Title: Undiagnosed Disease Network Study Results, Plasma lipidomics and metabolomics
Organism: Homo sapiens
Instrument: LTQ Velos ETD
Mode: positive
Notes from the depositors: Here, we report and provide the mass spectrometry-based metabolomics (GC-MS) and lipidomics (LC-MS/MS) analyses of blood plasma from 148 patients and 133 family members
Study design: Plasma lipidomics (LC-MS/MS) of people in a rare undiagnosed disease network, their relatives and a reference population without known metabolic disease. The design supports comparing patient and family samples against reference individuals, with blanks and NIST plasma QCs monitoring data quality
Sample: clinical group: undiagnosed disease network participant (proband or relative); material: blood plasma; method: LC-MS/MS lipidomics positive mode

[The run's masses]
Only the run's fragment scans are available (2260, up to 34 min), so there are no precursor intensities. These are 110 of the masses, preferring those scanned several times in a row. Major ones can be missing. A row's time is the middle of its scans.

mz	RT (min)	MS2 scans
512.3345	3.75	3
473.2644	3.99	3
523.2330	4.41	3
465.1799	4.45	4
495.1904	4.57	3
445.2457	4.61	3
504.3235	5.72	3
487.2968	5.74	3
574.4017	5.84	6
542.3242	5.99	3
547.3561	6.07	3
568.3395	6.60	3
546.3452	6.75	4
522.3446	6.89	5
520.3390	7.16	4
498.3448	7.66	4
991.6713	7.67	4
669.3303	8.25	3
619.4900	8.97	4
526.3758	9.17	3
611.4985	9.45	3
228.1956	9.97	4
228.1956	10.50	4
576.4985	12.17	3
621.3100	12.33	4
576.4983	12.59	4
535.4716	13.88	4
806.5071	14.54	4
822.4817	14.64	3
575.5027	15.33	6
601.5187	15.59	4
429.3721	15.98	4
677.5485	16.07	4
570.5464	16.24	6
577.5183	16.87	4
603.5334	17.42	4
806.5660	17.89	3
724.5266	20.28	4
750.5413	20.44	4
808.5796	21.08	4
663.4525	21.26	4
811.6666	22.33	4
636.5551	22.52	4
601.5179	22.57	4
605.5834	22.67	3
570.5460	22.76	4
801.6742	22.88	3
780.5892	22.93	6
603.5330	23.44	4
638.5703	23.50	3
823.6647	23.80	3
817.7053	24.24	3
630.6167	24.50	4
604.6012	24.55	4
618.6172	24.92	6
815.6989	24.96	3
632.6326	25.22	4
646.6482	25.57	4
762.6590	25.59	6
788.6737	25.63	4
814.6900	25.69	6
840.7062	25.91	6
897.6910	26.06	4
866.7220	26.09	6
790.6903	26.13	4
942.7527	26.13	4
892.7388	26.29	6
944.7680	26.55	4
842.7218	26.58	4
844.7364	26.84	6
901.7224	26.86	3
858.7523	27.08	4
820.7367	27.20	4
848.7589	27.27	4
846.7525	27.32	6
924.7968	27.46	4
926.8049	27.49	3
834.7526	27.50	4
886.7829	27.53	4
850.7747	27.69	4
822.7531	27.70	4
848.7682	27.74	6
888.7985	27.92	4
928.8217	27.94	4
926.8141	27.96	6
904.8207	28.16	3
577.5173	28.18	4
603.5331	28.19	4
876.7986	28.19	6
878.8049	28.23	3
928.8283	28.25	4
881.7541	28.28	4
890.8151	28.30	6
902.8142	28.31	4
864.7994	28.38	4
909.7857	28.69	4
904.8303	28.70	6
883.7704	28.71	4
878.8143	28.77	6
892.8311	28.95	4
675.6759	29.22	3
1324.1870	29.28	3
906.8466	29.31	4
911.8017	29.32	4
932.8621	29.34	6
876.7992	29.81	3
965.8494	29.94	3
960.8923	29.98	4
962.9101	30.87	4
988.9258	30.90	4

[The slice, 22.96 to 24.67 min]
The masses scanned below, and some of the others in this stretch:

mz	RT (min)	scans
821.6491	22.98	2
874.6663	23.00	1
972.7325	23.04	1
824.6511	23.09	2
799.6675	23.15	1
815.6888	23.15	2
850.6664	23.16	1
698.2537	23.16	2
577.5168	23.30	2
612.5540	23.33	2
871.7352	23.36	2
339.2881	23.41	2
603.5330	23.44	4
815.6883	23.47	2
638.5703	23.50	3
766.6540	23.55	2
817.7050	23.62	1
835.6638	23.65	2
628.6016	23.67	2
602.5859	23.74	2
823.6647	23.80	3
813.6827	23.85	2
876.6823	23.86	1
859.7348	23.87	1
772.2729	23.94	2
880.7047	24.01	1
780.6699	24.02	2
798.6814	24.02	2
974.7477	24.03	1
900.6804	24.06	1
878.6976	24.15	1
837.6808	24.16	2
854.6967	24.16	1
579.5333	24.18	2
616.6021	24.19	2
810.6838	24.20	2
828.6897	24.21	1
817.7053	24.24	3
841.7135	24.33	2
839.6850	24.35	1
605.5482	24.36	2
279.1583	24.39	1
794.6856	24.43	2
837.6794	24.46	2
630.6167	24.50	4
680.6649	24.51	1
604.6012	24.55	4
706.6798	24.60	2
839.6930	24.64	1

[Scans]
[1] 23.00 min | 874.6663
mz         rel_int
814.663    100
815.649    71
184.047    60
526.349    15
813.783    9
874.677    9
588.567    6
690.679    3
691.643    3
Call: Ion formula probably C52H93NO7P+. A better scan would help confirm this.

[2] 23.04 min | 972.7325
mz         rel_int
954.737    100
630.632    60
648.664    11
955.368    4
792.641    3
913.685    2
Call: Ion formula probably C54H102NO13+. A better scan would help confirm this. Some main peaks are unassigned, so the spectrum may be mixed.

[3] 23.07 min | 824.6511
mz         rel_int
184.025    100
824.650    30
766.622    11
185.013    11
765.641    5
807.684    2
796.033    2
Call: Ion formula probably C48H91NO7P+. A better scan would help confirm this.

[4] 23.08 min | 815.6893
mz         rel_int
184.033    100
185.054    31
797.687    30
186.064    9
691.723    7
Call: Ion formula probably C47H94N2O6P+. What was isolated is the M+2 isotope of that ion.

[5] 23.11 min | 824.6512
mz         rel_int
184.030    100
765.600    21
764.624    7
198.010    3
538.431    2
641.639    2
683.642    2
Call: C48H91NO7P+; most likely C48H90NO7P as [M+H]+. No structure assigned. (p = 0.84). Class: Glycerophospholipids. A better scan would help confirm this.
Peak formulas, by exact mass:
- 765.600: C45H84NO6P+•

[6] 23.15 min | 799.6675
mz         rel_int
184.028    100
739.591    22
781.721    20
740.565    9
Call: C46H92N2O6P+; most likely C46H91N2O6P as [M+H]+. No structure assigned. A better scan would help confirm this. (p = 0.78)

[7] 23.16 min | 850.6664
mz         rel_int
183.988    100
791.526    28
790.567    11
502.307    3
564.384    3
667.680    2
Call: Ion formula probably C50H93NO7P+. A better scan would help confirm this.

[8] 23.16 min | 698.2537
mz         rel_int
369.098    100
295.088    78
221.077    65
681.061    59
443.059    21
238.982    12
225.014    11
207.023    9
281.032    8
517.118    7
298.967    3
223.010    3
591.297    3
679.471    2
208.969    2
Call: Reads as siloxane background ion. A better scan would help confirm this. (p = 0.93)

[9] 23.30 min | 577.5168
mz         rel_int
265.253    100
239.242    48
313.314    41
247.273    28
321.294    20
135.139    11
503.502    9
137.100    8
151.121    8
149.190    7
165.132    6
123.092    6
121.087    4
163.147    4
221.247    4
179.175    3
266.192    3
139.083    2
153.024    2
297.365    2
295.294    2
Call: Ion formula probably C37H69O4+.

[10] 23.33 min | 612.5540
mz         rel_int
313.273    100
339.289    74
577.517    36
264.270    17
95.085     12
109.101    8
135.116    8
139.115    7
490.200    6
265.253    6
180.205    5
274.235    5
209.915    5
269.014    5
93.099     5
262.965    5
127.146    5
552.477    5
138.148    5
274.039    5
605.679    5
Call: Level 3: DG 16:0_18:1 | C37H70O5 | [M+NH4]+.
Peak formulas, by exact mass:
- 577.517: C37H69O4+ loss of H2O + NH3
- 339.289: C21H39O3+
- 313.273: C19H37O3+
- 265.253: C18H33O+
- 135.116: C10H15+
- 109.101: C8H13+
- 95.085: C7H11+

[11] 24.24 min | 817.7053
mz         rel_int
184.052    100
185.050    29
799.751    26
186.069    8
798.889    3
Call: A weak lead: SM 42:1;O2, C47H95N2O6P, [M+H]+. What was isolated is the M+2 isotope of that ion. (p = 0.55)

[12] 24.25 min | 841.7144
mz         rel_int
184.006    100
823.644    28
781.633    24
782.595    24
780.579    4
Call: Ion formula probably C49H98N2O6P+. A better scan would help confirm this.

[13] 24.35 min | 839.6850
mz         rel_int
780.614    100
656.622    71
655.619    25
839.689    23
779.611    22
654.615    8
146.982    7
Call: Ion formula probably C47H95N2NaO6P+. What was isolated is the M+2 isotope of that ion. (p = 0.69)

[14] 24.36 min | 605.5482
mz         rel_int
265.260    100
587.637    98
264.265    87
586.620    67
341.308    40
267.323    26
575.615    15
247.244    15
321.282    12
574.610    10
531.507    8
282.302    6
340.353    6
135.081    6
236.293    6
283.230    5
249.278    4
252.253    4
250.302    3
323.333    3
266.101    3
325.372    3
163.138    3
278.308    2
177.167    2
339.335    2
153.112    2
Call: Ion formula probably C39H73O4+. Some main peaks are unassigned, so the spectrum may be mixed.

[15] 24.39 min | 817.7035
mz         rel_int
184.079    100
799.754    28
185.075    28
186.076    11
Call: Ion formula probably C47H96N2O6P+. What was isolated is the M+2 isotope of that ion.

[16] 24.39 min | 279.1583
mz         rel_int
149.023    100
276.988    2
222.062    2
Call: C16H23O4+; most likely C16H22O4 as [M+H]+. No structure assigned. (p = 0.83). Class: Benzene and substituted derivatives.
Peak formulas, by exact mass:
- 149.023: C8H5O3+
Possible structures for C16H22O4 [M+H]+ (probability):
- Diisobutyl phthalate, CC(C)COC(=O)c1ccccc1C(=O)OCC(C)C 0.12
- Dibutyl phthalate, CCCCOC(=O)c1ccccc1C(=O)OCCCC 0.09
- Octyl hydrogen phthalate, CCCCCCCCOC(=O)c1ccccc1C(=O)O 0.08
- not listed 0.71

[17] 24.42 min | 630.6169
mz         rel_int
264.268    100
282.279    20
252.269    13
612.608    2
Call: A weak lead: Cer 42:2;O2, C42H81NO3, [M+H-H2O]+. (p = 0.67).
Peak formulas, by exact mass:
- 282.279: C18H36NO+
- 264.268: C18H34N+
- 252.269: C17H34N+

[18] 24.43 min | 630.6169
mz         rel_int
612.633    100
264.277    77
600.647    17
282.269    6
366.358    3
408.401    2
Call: Ion formula probably C42H80NO2+. A better scan would help confirm this. Some main peaks are unassigned, so the spectrum may be mixed.

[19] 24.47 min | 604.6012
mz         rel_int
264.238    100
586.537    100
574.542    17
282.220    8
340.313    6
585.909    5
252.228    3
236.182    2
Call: Ion formula C40H78NO2+; adduct and structure open. A better scan would help confirm this. Some main peaks are unassigned, so the spectrum may be mixed.

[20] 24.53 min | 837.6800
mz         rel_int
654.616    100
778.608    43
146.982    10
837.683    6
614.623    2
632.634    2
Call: Likely the lipid SM 42:1;O2 (C47H95N2O6P, [M+Na]+). (p = 0.83).
Peak formulas, by exact mass:
- 837.683: precursor
- 778.608: C44H86NNaO6P+ loss of C3H9N
- 146.982: C2H5NaO4P+

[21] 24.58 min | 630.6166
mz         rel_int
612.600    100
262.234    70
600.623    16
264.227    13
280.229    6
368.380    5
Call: Ion formula probably C42H80NO2+. A better scan would help confirm this.

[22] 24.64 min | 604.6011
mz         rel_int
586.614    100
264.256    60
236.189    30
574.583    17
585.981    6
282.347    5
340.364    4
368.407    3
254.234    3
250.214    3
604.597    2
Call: Ion formula C40H78NO2+; adduct and structure open. A better scan would help confirm this. Some main peaks are unassigned, so the spectrum may be mixed.

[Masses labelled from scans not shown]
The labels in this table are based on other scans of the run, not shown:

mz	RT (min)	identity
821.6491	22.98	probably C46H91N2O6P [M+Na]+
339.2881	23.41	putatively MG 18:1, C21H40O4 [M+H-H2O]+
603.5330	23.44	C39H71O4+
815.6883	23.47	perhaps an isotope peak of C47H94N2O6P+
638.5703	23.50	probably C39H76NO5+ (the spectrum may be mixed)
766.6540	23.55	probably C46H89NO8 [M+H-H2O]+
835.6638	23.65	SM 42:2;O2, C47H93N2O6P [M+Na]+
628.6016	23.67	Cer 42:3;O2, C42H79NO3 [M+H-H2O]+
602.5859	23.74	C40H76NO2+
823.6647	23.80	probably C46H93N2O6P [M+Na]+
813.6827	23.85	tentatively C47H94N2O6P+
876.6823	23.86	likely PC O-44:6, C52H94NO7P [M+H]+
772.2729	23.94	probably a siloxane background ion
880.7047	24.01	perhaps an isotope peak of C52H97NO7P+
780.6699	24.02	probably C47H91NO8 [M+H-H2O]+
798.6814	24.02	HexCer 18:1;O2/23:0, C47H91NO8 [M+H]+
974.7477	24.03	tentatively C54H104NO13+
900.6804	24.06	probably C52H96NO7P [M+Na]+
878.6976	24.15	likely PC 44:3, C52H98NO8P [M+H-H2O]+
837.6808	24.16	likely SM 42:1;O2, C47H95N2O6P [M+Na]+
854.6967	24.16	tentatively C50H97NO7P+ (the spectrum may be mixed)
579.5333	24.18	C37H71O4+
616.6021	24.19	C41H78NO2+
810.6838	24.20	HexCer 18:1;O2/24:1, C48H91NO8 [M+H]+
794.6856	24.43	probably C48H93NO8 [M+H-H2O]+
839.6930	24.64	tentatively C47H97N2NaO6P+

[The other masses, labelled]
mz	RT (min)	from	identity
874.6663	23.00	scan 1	tentatively C52H93NO7P+
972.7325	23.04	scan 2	tentatively C54H102NO13+ (the spectrum may be mixed)
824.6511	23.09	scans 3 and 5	probably C48H90NO7P [M+H]+
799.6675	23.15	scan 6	probably C46H91N2O6P [M+H]+
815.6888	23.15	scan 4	perhaps an isotope peak of C47H94N2O6P+
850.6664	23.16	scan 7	tentatively C50H93NO7P+
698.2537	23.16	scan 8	probably a siloxane background ion
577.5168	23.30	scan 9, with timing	probably [M+H-H2O]+ of the molecule that gives 612.5540 (DG 16:0_18:1)
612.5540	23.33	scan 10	DG 16:0_18:1, C37H70O5 [M+NH4]+
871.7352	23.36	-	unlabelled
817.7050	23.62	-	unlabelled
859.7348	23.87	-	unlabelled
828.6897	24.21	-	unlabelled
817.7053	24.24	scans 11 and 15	perhaps an isotope peak of C47H96N2O6P+
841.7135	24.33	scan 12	tentatively C49H98N2O6P+
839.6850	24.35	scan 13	perhaps an isotope peak of C47H95N2NaO6P+
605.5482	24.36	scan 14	tentatively C39H73O4+ (the spectrum may be mixed)
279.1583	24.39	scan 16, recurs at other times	probably C16H22O4 [M+H]+ (perhaps background, or a peak's tail)
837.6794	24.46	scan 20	likely SM 42:1;O2, C47H95N2O6P [M+Na]+
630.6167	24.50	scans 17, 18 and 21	tentatively Cer 42:2;O2, C42H81NO3 [M+H-H2O]+
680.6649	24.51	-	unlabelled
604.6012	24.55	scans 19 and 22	probably C40H78NO2+ (the spectrum may be mixed)
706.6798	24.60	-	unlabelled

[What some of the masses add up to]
- At 23.33 min, 2 masses probably come from one molecule, DG 16:0_18:1 (C37H70O5): 612.5540 [M+NH4]+ and 577.5168 [M+H-H2O]+.